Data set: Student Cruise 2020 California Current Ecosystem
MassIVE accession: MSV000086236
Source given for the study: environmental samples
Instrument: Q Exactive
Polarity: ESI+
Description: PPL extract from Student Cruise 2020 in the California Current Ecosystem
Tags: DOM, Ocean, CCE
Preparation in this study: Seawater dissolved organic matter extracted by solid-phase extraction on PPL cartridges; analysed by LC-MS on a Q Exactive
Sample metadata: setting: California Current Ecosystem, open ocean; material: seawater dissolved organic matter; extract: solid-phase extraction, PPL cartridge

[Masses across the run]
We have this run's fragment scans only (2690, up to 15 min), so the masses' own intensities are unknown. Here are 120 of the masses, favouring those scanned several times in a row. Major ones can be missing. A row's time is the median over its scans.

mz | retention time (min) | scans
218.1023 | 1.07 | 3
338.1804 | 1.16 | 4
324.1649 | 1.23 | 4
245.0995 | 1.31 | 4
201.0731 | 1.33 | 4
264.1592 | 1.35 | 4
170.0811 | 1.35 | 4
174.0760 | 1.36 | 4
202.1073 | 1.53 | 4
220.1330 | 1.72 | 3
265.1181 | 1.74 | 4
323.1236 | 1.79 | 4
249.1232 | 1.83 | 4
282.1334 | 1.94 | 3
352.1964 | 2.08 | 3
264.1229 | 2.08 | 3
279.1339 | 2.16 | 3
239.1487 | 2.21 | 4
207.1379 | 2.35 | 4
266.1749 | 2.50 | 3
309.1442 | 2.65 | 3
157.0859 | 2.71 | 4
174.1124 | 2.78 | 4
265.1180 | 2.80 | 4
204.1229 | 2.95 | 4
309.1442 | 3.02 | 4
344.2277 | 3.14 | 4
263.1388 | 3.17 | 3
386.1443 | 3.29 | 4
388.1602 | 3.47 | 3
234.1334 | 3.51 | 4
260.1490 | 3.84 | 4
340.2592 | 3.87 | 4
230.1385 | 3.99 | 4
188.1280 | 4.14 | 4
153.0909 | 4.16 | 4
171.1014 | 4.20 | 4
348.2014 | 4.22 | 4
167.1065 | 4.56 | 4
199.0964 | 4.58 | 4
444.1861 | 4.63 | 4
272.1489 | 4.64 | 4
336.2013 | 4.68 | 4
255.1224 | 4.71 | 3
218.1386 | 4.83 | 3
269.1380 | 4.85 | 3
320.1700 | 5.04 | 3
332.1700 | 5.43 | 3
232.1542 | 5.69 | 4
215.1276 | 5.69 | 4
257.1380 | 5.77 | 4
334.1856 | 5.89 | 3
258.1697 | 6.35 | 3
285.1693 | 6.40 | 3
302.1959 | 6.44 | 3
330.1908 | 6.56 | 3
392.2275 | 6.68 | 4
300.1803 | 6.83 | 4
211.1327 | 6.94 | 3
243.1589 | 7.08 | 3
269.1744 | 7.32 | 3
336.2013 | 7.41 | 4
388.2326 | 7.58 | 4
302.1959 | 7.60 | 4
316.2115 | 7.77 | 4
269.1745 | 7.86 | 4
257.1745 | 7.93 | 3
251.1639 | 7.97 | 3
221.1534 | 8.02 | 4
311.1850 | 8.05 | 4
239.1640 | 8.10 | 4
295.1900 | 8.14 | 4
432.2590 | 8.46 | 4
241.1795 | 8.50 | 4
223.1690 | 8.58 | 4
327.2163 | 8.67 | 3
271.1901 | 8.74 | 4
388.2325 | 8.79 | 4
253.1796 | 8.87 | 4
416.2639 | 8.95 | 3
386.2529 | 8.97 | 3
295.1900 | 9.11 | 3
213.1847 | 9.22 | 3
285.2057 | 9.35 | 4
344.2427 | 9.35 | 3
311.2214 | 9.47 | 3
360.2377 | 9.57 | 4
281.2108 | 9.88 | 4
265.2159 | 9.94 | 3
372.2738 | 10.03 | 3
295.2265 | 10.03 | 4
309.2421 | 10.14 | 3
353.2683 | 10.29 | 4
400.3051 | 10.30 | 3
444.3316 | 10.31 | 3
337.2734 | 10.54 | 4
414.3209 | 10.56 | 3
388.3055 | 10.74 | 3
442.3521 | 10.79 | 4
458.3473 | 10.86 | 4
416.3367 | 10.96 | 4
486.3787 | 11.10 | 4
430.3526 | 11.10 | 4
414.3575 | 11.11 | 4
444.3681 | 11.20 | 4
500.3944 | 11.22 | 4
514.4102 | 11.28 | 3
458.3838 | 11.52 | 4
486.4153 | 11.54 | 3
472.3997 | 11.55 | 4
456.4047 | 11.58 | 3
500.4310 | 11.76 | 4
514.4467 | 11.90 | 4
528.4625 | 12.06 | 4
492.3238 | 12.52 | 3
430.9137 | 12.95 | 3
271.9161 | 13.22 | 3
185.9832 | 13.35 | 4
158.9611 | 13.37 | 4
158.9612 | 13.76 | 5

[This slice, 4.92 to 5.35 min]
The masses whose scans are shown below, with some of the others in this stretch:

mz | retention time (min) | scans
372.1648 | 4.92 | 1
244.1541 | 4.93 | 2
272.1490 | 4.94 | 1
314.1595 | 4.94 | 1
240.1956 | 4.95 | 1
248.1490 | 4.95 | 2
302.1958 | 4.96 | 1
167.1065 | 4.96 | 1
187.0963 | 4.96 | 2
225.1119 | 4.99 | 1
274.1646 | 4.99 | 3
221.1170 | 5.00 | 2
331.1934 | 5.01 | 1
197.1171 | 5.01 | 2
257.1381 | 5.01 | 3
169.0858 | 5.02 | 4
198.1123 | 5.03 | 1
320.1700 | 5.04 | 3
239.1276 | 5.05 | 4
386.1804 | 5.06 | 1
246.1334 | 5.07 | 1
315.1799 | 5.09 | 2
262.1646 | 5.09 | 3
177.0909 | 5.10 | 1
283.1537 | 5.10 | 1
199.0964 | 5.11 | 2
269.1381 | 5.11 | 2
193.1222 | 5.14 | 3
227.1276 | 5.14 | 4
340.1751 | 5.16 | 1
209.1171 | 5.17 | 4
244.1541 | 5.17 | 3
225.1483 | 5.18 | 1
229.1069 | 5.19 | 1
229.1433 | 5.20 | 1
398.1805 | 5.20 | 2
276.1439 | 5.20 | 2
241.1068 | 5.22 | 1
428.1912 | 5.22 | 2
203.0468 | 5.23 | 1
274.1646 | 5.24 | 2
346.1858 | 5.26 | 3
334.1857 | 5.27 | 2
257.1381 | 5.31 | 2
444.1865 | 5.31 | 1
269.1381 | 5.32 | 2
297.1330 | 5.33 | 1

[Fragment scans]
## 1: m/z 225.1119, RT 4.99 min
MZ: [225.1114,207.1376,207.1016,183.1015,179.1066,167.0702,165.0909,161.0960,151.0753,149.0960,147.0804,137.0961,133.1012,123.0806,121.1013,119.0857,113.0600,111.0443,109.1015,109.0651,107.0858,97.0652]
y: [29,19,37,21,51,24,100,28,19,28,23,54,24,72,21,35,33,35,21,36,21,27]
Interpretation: Composition C12H17O4+; not identified further.
Peaks:
97.0652 C6H9O+
107.0858 C8H11+
109.0651 C7H9O+
109.1015 C8H13+
111.0443 C6H7O2+
113.0600 C6H9O2+
119.0857 C9H11+
147.0804 C10H11O+ (loss of C2H6O3)
149.0960 C10H13O+ (loss of C2H4O3)
151.0753 C9H11O2+ (loss of C3H6O2)
161.0960 C11H13O+ (loss of CH2O2 + H2O)
165.0909 C10H13O2+ (loss of C2H4O2)
167.0702 C9H11O3+ (loss of C3H6O)
179.1066 C11H15O2+ (loss of CH2O2)
183.1015 C10H15O3+ (loss of C2H2O)
207.1016 C12H15O3+ (loss of H2O)
225.1114 C12H17O4+ precursor

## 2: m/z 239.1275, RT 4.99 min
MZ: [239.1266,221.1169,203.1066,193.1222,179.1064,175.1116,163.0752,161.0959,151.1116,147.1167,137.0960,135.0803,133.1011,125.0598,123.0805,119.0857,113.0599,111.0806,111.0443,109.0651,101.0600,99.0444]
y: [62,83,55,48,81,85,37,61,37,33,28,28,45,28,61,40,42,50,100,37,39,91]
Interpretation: Composition C13H19O4+; not identified further.
Peaks:
99.0444 C5H7O2+
101.0600 C5H9O2+
109.0651 C7H9O+
111.0443 C6H7O2+
111.0806 C7H11O+
113.0599 C6H9O2+
119.0857 C9H11+
125.0598 C7H9O2+
135.0803 C9H11O+
147.1167 C11H15+ (loss of C2H4O4)
151.1116 C10H15O+ (loss of C3H4O3)
161.0959 C11H13O+ (loss of C2H6O3)
163.0752 C10H11O2+ (loss of C3H8O2)
175.1116 C12H15O+ (loss of CH2O2 + H2O)
179.1064 C11H15O2+ (loss of C2H4O2)
193.1222 C12H17O2+ (loss of CH2O2)
203.1066 C13H15O2+ (loss of 2 H2O)
221.1169 C13H17O3+ (loss of H2O)
239.1266 C13H19O4+ precursor

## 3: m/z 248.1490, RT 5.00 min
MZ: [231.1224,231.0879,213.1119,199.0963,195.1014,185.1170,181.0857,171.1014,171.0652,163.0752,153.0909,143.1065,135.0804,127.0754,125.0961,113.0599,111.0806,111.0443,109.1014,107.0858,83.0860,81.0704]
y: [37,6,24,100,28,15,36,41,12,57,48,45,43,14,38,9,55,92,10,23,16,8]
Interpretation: Likely formula C11H18O5 ([M+NH4]+, ion C11H22NO5+).
Peaks:
81.0704 C6H9+
83.0860 C6H11+
107.0858 C8H11+
109.1014 C8H13+
111.0443 C6H7O2+
111.0806 C7H11O+
113.0599 C6H9O2+
127.0754 C7H11O2+
135.0804 C9H11O+
143.1065 C8H15O2+
153.0909 C9H13O2+
163.0752 C10H11O2+
171.0652 C8H11O4+
171.1014 C9H15O3+ (loss of C2H7NO2)
181.0857 C10H13O3+
185.1170 C10H17O3+ (loss of CH5NO2)
195.1014 C11H15O3+ (loss of 2 H2O + NH3)
199.0963 C10H15O4+
213.1119 C11H17O4+ (loss of H2O + NH3)
231.1224 C11H19O5+ (loss of NH3)

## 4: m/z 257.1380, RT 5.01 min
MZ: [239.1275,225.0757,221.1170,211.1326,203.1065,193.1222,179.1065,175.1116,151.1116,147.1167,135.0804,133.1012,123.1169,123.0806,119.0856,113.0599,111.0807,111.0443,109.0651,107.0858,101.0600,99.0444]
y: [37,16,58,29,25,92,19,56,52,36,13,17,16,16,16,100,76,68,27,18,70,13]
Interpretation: Composition C13H21O5+; not identified further.
Peaks:
99.0444 C5H7O2+
101.0600 C5H9O2+
107.0858 C8H11+
109.0651 C7H9O+
111.0443 C6H7O2+
111.0807 C7H11O+
113.0599 C6H9O2+
119.0856 C9H11+
135.0804 C9H11O+
147.1167 C11H15+
151.1116 C10H15O+
175.1116 C12H15O+
179.1065 C11H15O2+ (loss of C2H6O3)
193.1222 C12H17O2+ (loss of CH2O2 + H2O)
203.1065 C13H15O2+ (loss of 3 H2O)
211.1326 C12H19O3+ (loss of CH2O2)
221.1170 C13H17O3+ (loss of 2 H2O)
239.1275 C13H19O4+ (loss of H2O)

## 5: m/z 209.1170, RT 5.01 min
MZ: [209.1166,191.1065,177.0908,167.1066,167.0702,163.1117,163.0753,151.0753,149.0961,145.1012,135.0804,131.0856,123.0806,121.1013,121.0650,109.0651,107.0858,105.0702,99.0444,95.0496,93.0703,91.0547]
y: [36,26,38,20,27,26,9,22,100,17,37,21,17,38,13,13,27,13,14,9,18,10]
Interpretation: Composition C12H17O3+; not identified further.
Peaks:
91.0547 C7H7+
93.0703 C7H9+
95.0496 C6H7O+
99.0444 C5H7O2+
105.0702 C8H9+
107.0858 C8H11+
109.0651 C7H9O+
121.0650 C8H9O+ (loss of C4H8O2)
131.0856 C10H11+ (loss of C2H6O3)
135.0804 C9H11O+ (loss of C3H6O2)
145.1012 C11H13+ (loss of CH2O2 + H2O)
149.0961 C10H13O+ (loss of C2H4O2)
151.0753 C9H11O2+ (loss of C3H6O)
163.0753 C10H11O2+ (loss of C2H6O)
163.1117 C11H15O+ (loss of CH2O2)
167.0702 C9H11O3+ (loss of C3H6)
167.1066 C10H15O2+ (loss of C2H2O)
177.0908 C11H13O2+ (loss of CH4O)
191.1065 C12H15O2+ (loss of H2O)
209.1166 C12H17O3+ precursor

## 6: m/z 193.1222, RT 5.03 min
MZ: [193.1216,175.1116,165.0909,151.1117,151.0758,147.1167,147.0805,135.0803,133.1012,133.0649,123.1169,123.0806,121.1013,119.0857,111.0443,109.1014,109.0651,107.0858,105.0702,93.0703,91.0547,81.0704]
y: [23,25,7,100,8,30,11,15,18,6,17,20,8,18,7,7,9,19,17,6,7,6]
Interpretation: Composition C12H17O2+; not identified further.
Peaks:
81.0704 C6H9+
91.0547 C7H7+
93.0703 C7H9+
105.0702 C8H9+ (loss of C4H8O2)
107.0858 C8H11+ (loss of C4H6O2)
109.0651 C7H9O+ (loss of C5H8O)
109.1014 C8H13+ (loss of C4H4O2)
111.0443 C6H7O2+ (loss of C6H10)
119.0857 C9H11+ (loss of C3H6O2)
133.0649 C9H9O+ (loss of C3H8O)
135.0803 C9H11O+ (loss of C3H6O)
147.0805 C10H11O+ (loss of C2H6O)
147.1167 C11H15+ (loss of CH2O2)
151.0758 C9H11O2+ (loss of C3H6)
151.1117 C10H15O+ (loss of C2H2O)
165.0909 C10H13O2+ (loss of C2H4)
175.1116 C12H15O+ (loss of H2O)
193.1216 C12H17O2+ precursor

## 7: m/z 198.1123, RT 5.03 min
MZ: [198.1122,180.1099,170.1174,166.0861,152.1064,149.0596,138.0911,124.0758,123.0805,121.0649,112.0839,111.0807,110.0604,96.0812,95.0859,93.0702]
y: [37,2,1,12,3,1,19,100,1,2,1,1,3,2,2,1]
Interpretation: Likely formula C10H15NO3 ([M+H]+, ion C10H16NO3+).
Peaks:
124.0758 C7H10NO+ (loss of C3H6O2)
138.0911 C8H12NO+ (loss of C2H4O2)
166.0861 C9H12NO2+ (loss of CH4O)
198.1122 C10H16NO3+ precursor

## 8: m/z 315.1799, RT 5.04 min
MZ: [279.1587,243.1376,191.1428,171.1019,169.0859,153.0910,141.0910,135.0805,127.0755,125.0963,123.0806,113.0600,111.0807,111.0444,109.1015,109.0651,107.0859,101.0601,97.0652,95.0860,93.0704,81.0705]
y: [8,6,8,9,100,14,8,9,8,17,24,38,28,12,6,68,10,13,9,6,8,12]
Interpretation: Composition C16H27O6+; not identified further.
Peaks:
81.0705 C6H9+
93.0704 C7H9+
95.0860 C7H11+
97.0652 C6H9O+
101.0601 C5H9O2+
107.0859 C8H11+
109.0651 C7H9O+
109.1015 C8H13+
111.0444 C6H7O2+
111.0807 C7H11O+
113.0600 C6H9O2+
127.0755 C7H11O2+
135.0805 C9H11O+
141.0910 C8H13O2+
153.0910 C9H13O2+
169.0859 C9H13O3+
171.1019 C9H15O3+
191.1428 C13H19O+
243.1376 C16H19O2+
279.1587 C16H23O4+ (loss of 2 H2O)

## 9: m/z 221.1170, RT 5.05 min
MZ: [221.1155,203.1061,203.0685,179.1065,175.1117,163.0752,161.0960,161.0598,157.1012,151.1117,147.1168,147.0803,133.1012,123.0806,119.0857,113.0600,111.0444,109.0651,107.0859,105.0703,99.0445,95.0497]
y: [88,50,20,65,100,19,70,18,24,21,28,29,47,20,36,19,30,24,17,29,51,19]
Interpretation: Level 3: related to the [M+H-H2O]+ ion of artemisinin, CC1CCC2C(C)C(=O)OC3OC4(C)CCC1C32OO4, with -C2H4O (-44.0262 Da). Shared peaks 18, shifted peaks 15. Ion formula C13H17O3+. Treat the relationship as a lead only.
Peaks:
95.0497 C6H7O+
99.0445 C5H7O2+
105.0703 C8H9+
107.0859 C8H11+
109.0651 C7H9O+
113.0600 C6H9O2+
119.0857 C9H11+
147.0803 C10H11O+ (loss of C3H6O2)
147.1168 C11H15+ (loss of C2H2O3)
157.1012 C12H13+ (loss of CH2O2 + H2O)
161.0960 C11H13O+ (loss of C2H4O2)
163.0752 C10H11O2+ (loss of C3H6O)
175.1117 C12H15O+ (loss of CH2O2)
179.1065 C11H15O2+ (loss of C2H2O)
203.1061 C13H15O2+ (loss of H2O)
221.1155 C13H17O3+ precursor

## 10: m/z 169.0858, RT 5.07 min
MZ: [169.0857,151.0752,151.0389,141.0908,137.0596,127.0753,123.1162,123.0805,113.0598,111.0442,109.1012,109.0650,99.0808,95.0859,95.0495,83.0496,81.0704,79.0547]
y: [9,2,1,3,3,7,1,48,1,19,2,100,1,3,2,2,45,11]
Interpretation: Composition C9H13O3+; not identified further.
Peaks:
79.0547 C6H7+ (loss of C3H6O3)
81.0704 C6H9+ (loss of C3H4O3)
109.0650 C7H9O+ (loss of C2H4O2)
111.0442 C6H7O2+ (loss of C3H6O)
127.0753 C7H11O2+ (loss of C2H2O)
169.0857 C9H13O3+ precursor

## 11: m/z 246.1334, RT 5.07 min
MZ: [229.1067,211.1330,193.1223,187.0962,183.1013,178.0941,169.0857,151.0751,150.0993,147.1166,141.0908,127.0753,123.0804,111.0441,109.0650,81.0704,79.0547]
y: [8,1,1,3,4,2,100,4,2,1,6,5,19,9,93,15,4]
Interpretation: Likely formula C11H16O5 ([M+NH4]+, ion C11H20NO5+).
Peaks:
81.0704 C6H9+
109.0650 C7H9O+
111.0441 C6H7O2+
127.0753 C7H11O2+
141.0908 C8H13O2+
169.0857 C9H13O3+ (loss of C2H7NO2)
229.1067 C11H17O5+ (loss of NH3)

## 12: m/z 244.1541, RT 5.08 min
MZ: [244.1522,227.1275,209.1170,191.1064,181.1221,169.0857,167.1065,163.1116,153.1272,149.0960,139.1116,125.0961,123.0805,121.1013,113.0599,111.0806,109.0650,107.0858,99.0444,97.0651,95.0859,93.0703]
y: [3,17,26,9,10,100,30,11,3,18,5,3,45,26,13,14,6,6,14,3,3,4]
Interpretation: Composition C12H22NO4+; not identified further.
Peaks:
99.0444 C5H7O2+
107.0858 C8H11+
109.0650 C7H9O+
111.0806 C7H11O+
113.0599 C6H9O2+
139.1116 C9H15O+
149.0960 C10H13O+
163.1116 C11H15O+
167.1065 C10H15O2+ (loss of C2H7NO2)
169.0857 C9H13O3+ (loss of C3H9NO)
181.1221 C11H17O2+ (loss of CH5NO2)
191.1064 C12H15O2+ (loss of 2 H2O + NH3)
209.1170 C12H17O3+ (loss of H2O + NH3)
227.1275 C12H19O4+ (loss of NH3)
244.1522 C12H22NO4+ precursor

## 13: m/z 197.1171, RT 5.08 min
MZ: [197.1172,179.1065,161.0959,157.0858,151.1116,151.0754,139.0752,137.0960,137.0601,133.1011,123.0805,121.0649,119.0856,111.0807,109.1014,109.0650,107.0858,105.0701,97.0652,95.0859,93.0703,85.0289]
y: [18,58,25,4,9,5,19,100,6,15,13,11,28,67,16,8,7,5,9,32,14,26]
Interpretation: Composition C11H17O3+; not identified further.
Peaks:
85.0289 C4H5O2+
93.0703 C7H9+
95.0859 C7H11+
97.0652 C6H9O+
105.0701 C8H9+ (loss of C3H8O3)
107.0858 C8H11+ (loss of C3H6O3)
109.0650 C7H9O+ (loss of C4H8O2)
109.1014 C8H13+ (loss of C3H4O3)
111.0807 C7H11O+ (loss of C4H6O2)
119.0856 C9H11+ (loss of C2H6O3)
121.0649 C8H9O+ (loss of C3H8O2)
137.0601 C8H9O2+ (loss of C3H8O)
139.0752 C8H11O2+ (loss of C3H6O)
151.0754 C9H11O2+ (loss of C2H6O)
151.1116 C10H15O+ (loss of CH2O2)
157.0858 C8H13O3+ (loss of C3H4)
161.0959 C11H13O+ (loss of 2 H2O)
179.1065 C11H15O2+ (loss of H2O)
197.1172 C11H17O3+ precursor

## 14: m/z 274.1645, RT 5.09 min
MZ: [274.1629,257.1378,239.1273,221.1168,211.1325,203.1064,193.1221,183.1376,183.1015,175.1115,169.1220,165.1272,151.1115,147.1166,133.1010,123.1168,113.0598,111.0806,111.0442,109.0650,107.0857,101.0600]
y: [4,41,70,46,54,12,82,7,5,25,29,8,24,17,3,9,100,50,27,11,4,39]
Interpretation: Composition C13H24NO5+; not identified further.
Peaks:
101.0600 C5H9O2+
107.0857 C8H11+
109.0650 C7H9O+
111.0442 C6H7O2+
111.0806 C7H11O+
113.0598 C6H9O2+
147.1166 C11H15+
151.1115 C10H15O+
165.1272 C11H17O+
169.1220 C10H17O2+
175.1115 C12H15O+
183.1015 C10H15O3+ (loss of C3H9NO2)
183.1376 C11H19O2+ (loss of C2H5NO3)
193.1221 C12H17O2+
203.1064 C13H15O2+
211.1325 C12H19O3+ (loss of CH5NO2)
221.1168 C13H17O3+ (loss of 2 H2O + NH3)
239.1273 C13H19O4+ (loss of H2O + NH3)
257.1378 C13H21O5+ (loss of NH3)
274.1629 C13H24NO5+ precursor

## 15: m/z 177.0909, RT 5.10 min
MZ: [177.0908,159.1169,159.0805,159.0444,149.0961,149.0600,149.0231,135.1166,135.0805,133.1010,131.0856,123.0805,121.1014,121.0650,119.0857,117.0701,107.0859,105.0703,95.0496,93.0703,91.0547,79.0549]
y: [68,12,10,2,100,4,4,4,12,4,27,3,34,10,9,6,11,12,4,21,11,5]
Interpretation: Composition C11H13O2+; not identified further.
Peaks:
79.0549 C6H7+ (loss of C5H6O2)
91.0547 C7H7+ (loss of C4H6O2)
93.0703 C7H9+ (loss of C4H4O2)
105.0703 C8H9+ (loss of C3H4O2)
107.0859 C8H11+ (loss of C3H2O2)
117.0701 C9H9+ (loss of C2H4O2)
119.0857 C9H11+ (loss of C2H2O2)
121.0650 C8H9O+ (loss of C3H4O)
131.0856 C10H11+ (loss of CH2O2)
135.0805 C9H11O+ (loss of C2H2O)
149.0961 C10H13O+ (loss of CO)
159.0805 C11H11O+ (loss of H2O)
177.0908 C11H13O2+ precursor

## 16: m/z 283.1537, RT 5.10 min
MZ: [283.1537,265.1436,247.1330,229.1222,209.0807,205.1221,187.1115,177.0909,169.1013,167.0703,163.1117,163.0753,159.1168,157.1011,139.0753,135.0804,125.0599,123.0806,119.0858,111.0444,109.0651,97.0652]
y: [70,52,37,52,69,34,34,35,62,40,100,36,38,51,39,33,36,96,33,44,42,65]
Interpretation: Composition C15H23O5+; not identified further.
Peaks:
97.0652 C6H9O+
109.0651 C7H9O+
111.0444 C6H7O2+
119.0858 C9H11+
125.0599 C7H9O2+
135.0804 C9H11O+
139.0753 C8H11O2+
157.1011 C12H13+
159.1168 C12H15+
163.0753 C10H11O2+
163.1117 C11H15O+
167.0703 C9H11O3+
169.1013 C13H13+
177.0909 C11H13O2+
187.1115 C13H15O+
205.1221 C13H17O2+ (loss of C2H6O3)
209.0807 C11H13O4+ (loss of C4H10O)
229.1222 C15H17O2+ (loss of 3 H2O)
247.1330 C15H19O3+ (loss of 2 H2O)
265.1436 C15H21O4+ (loss of H2O)
283.1537 C15H23O5+ precursor

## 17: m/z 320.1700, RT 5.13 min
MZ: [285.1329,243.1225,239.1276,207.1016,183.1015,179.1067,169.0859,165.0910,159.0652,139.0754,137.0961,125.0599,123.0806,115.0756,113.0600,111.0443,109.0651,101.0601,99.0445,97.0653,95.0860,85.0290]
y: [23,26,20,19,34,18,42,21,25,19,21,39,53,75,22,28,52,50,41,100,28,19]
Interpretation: Likely formula C14H22O7 ([M+NH4]+, ion C14H26NO7+).
Peaks:
85.0290 C4H5O2+
95.0860 C7H11+
97.0653 C6H9O+
99.0445 C5H7O2+
101.0601 C5H9O2+
109.0651 C7H9O+
111.0443 C6H7O2+
113.0600 C6H9O2+
115.0756 C6H11O2+
125.0599 C7H9O2+
139.0754 C8H11O2+
159.0652 C7H11O4+
165.0910 C10H13O2+
169.0859 C9H13O3+
179.1067 C11H15O2+
183.1015 C10H15O3+
207.1016 C12H15O3+
239.1276 C13H19O4+
243.1225 C12H19O5+ (loss of C2H7NO2)
285.1329 C14H21O6+ (loss of H2O + NH3)

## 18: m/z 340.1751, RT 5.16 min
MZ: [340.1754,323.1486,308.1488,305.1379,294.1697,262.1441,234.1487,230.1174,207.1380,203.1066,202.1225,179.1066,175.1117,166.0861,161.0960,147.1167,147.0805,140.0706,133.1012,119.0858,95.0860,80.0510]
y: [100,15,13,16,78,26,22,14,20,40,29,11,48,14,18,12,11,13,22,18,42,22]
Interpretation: Composition C17H26NO6+; not identified further.
Peaks:
95.0860 C7H11+
119.0858 C9H11+
140.0706 C7H10NO2+
147.0805 C10H11O+
147.1167 C11H15+
161.0960 C11H13O+
166.0861 C9H12NO2+
175.1117 C12H15O+
179.1066 C11H15O2+
202.1225 C13H16NO+
203.1066 C13H15O2+
207.1380 C13H19O2+
230.1174 C14H16NO2+
234.1487 C14H20NO2+
262.1441 C15H20NO3+ (loss of C2H6O3)
294.1697 C16H24NO4+ (loss of CH2O2)
305.1379 C17H21O5+ (loss of H2O + NH3)
308.1488 C16H22NO5+ (loss of CH4O)
323.1486 C17H23O6+ (loss of NH3)
340.1754 C17H26NO6+ precursor

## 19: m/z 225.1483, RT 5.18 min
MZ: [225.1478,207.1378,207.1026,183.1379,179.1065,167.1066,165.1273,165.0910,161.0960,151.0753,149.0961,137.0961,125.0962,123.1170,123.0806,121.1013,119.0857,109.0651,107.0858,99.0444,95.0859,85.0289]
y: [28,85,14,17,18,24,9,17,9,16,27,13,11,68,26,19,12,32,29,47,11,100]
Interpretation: Composition C13H21O3+; not identified further.
Peaks:
85.0289 C4H5O2+
95.0859 C7H11+
99.0444 C5H7O2+
107.0858 C8H11+
109.0651 C7H9O+
119.0857 C9H11+
149.0961 C10H13O+ (loss of C3H8O2)
151.0753 C9H11O2+ (loss of C4H10O)
161.0960 C11H13O+
165.0910 C10H13O2+ (loss of C3H8O)
165.1273 C11H17O+ (loss of C2H4O2)
167.1066 C10H15O2+ (loss of C3H6O)
179.1065 C11H15O2+ (loss of C2H6O)
183.1379 C11H19O2+ (loss of C2H2O)
207.1378 C13H19O2+ (loss of H2O)
225.1478 C13H21O3+ precursor

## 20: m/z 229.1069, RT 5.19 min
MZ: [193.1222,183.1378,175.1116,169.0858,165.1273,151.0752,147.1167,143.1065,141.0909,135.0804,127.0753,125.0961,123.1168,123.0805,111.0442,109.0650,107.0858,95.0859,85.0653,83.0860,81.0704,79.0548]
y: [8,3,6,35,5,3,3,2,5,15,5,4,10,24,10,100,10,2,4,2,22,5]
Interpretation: Likely formula C11H16O5 ([M+H]+, ion C11H17O5+).
Peaks:
79.0548 C6H7+
81.0704 C6H9+
107.0858 C8H11+
109.0650 C7H9O+
111.0442 C6H7O2+
127.0753 C7H11O2+
135.0804 C9H11O+ (loss of C2H6O4)
141.0909 C8H13O2+ (loss of C3H4O3)
169.0858 C9H13O3+ (loss of C2H4O2)

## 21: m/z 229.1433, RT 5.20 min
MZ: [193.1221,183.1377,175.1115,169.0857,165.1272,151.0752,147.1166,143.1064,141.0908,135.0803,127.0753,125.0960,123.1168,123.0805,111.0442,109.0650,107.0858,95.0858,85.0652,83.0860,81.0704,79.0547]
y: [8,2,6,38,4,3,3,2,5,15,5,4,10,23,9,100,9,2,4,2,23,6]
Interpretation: Likely formula C12H20O4 ([M+H]+, ion C12H21O4+).
Peaks:
79.0547 C6H7+
81.0704 C6H9+
85.0652 C5H9O+
107.0858 C8H11+
109.0650 C7H9O+
111.0442 C6H7O2+
127.0753 C7H11O2+
135.0803 C9H11O+
141.0908 C8H13O2+ (loss of C4H8O2)
165.1272 C11H17O+ (loss of CH2O2 + H2O)
169.0857 C9H13O3+ (loss of C3H8O)
175.1115 C12H15O+ (loss of 3 H2O)
193.1221 C12H17O2+ (loss of 2 H2O)

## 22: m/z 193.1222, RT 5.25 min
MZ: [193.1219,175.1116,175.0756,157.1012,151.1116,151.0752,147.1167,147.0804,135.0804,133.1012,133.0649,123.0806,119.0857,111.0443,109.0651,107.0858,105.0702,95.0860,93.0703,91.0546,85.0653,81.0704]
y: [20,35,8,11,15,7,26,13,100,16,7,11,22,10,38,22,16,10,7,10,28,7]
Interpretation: Elutes with scan 21, and the two masses fit one molecule, C12H20O4, as [M+H]+ there and [M+H-2H2O]+ here. That would make the ion C12H17O2+.
Peaks:
81.0704 C6H9+
85.0653 C5H9O+
91.0546 C7H7+
93.0703 C7H9+
95.0860 C7H11+ (loss of C5H6O2)
105.0702 C8H9+ (loss of C4H8O2)
107.0858 C8H11+ (loss of C4H6O2)
109.0651 C7H9O+ (loss of C5H8O)
111.0443 C6H7O2+ (loss of C6H10)
119.0857 C9H11+ (loss of C3H6O2)
133.0649 C9H9O+ (loss of C3H8O)
135.0804 C9H11O+ (loss of C3H6O)
147.0804 C10H11O+ (loss of C2H6O)
147.1167 C11H15+ (loss of CH2O2)
151.0752 C9H11O2+ (loss of C3H6)
151.1116 C10H15O+ (loss of C2H2O)
157.1012 C12H13+ (loss of 2 H2O)
175.1116 C12H15O+ (loss of H2O)
193.1219 C12H17O2+ precursor

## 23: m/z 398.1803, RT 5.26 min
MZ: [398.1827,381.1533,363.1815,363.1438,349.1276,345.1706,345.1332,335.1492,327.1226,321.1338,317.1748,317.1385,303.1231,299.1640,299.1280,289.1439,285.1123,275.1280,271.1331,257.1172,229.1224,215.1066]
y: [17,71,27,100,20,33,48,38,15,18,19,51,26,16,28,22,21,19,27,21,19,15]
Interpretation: Likely formula C19H24O8 ([M+NH4]+, ion C19H28NO8+).
Peaks:
215.1066 C14H15O2+
229.1224 C15H17O2+
257.1172 C16H17O3+
271.1331 C17H19O3+
275.1280 C16H19O4+
285.1123 C17H17O4+
289.1439 C17H21O4+
299.1280 C18H19O4+
303.1231 C17H19O5+
317.1385 C18H21O5+
321.1338 C17H21O6+ (loss of C2H7NO2)
327.1226 C19H19O5+
335.1492 C18H23O6+ (loss of CH5NO2)
345.1332 C19H21O6+ (loss of 2 H2O + NH3)
349.1276 C18H21O7+
363.1438 C19H23O7+ (loss of H2O + NH3)
398.1827 C19H28NO8+ precursor

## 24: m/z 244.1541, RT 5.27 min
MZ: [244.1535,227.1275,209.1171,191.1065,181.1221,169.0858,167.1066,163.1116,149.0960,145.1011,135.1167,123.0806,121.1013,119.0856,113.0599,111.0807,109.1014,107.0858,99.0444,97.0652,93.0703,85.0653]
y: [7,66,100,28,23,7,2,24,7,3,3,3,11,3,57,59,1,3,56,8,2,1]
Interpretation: Composition C12H22NO4+; not identified further.
Peaks:
97.0652 C6H9O+
99.0444 C5H7O2+
111.0807 C7H11O+
113.0599 C6H9O2+
149.0960 C10H13O+
163.1116 C11H15O+
169.0858 C9H13O3+ (loss of C3H9NO)
181.1221 C11H17O2+ (loss of CH5NO2)
191.1065 C12H15O2+ (loss of 2 H2O + NH3)
209.1171 C12H17O3+ (loss of H2O + NH3)
227.1275 C12H19O4+ (loss of NH3)
244.1535 C12H22NO4+ precursor

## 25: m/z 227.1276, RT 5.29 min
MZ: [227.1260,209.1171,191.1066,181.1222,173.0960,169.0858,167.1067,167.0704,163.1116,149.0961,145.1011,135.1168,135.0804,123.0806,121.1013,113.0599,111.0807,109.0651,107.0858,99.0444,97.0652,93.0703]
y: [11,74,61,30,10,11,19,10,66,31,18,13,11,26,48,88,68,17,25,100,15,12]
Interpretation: Composition C12H19O4+; not identified further.
Peaks:
93.0703 C7H9+
97.0652 C6H9O+
99.0444 C5H7O2+
107.0858 C8H11+
109.0651 C7H9O+
111.0807 C7H11O+
113.0599 C6H9O2+
135.0804 C9H11O+ (loss of C3H8O3)
145.1011 C11H13+
149.0961 C10H13O+ (loss of C2H6O3)
163.1116 C11H15O+ (loss of CH2O2 + H2O)
167.0704 C9H11O3+ (loss of C3H8O)
167.1067 C10H15O2+ (loss of C2H4O2)
169.0858 C9H13O3+ (loss of C3H6O)
173.0960 C12H13O+ (loss of 3 H2O)
181.1222 C11H17O2+ (loss of CH2O2)
191.1066 C12H15O2+ (loss of 2 H2O)
209.1171 C12H17O3+ (loss of H2O)
227.1260 C12H19O4+ precursor

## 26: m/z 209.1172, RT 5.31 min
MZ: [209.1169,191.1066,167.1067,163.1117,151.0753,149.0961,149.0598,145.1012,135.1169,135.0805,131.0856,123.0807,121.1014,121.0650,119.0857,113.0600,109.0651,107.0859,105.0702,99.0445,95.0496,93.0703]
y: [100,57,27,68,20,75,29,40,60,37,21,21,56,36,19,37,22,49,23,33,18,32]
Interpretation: Composition C12H17O3+; not identified further.
Peaks:
93.0703 C7H9+
95.0496 C6H7O+
99.0445 C5H7O2+
105.0702 C8H9+
107.0859 C8H11+
109.0651 C7H9O+
113.0600 C6H9O2+ (loss of C6H8O)
119.0857 C9H11+ (loss of C3H6O3)
121.0650 C8H9O+ (loss of C4H8O2)
131.0856 C10H11+ (loss of C2H6O3)
135.0805 C9H11O+ (loss of C3H6O2)
145.1012 C11H13+ (loss of CH2O2 + H2O)
149.0598 C9H9O2+ (loss of C3H8O)
149.0961 C10H13O+ (loss of C2H4O2)
151.0753 C9H11O2+ (loss of C3H6O)
163.1117 C11H15O+ (loss of CH2O2)
167.1067 C10H15O2+ (loss of C2H2O)
191.1066 C12H15O2+ (loss of H2O)
209.1169 C12H17O3+ precursor

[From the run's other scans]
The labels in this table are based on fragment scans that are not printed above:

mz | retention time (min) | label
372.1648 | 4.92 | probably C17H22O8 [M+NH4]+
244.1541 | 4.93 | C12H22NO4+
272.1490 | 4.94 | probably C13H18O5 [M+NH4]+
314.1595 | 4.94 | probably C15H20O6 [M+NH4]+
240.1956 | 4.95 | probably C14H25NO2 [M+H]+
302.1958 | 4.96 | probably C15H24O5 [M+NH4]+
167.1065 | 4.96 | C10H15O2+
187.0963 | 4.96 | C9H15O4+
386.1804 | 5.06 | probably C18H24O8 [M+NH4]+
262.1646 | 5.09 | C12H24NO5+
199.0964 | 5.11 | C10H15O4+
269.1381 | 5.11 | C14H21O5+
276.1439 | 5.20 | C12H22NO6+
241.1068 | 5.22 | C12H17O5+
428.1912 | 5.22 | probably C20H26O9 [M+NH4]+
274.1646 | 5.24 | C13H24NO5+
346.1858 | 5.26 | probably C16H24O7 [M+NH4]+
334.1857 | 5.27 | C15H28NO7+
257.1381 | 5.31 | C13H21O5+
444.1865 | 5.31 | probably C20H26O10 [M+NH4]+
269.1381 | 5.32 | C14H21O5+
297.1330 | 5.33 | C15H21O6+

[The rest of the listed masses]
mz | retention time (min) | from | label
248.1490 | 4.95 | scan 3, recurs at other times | probably C11H18O5 [M+NH4]+ (perhaps background, or a peak's tail)
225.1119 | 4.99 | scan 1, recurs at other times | C12H17O4+ (perhaps background, or a peak's tail)
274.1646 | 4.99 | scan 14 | C13H24NO5+
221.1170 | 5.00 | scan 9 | C13H17O3+
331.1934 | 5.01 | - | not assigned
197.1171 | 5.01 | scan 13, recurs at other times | C11H17O3+ (perhaps background, or a peak's tail)
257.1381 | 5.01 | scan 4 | C13H21O5+
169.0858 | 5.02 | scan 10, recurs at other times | C9H13O3+ (perhaps background, or a peak's tail)
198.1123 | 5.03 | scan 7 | probably C10H15NO3 [M+H]+
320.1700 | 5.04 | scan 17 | probably C14H22O7 [M+NH4]+
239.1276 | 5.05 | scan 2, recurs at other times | C13H19O4+ (perhaps background, or a peak's tail)
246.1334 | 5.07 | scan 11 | probably C11H16O5 [M+NH4]+
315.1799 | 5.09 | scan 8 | C16H27O6+
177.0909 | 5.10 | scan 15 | C11H13O2+
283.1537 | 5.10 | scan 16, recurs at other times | C15H23O5+ (perhaps background, or a peak's tail)
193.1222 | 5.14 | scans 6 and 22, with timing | probably [M+H-2H2O]+ of the molecule that gives 229.1433 (C12H20O4)
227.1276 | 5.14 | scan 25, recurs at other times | C12H19O4+ (perhaps background, or a peak's tail)
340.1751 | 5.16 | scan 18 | C17H26NO6+
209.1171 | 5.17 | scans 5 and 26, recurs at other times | C12H17O3+ (perhaps background, or a peak's tail)
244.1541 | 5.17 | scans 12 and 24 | C12H22NO4+
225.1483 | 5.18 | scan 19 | C13H21O3+
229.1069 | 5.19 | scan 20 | probably C11H16O5 [M+H]+
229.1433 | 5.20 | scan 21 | probably C12H20O4 [M+H]+
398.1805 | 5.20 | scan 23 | probably C19H24O8 [M+NH4]+
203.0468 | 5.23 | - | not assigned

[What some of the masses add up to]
- At 5.20 min, 2 masses probably come from one molecule, C12H20O4: 229.1433 [M+H]+ and 193.1222 [M+H-2H2O]+.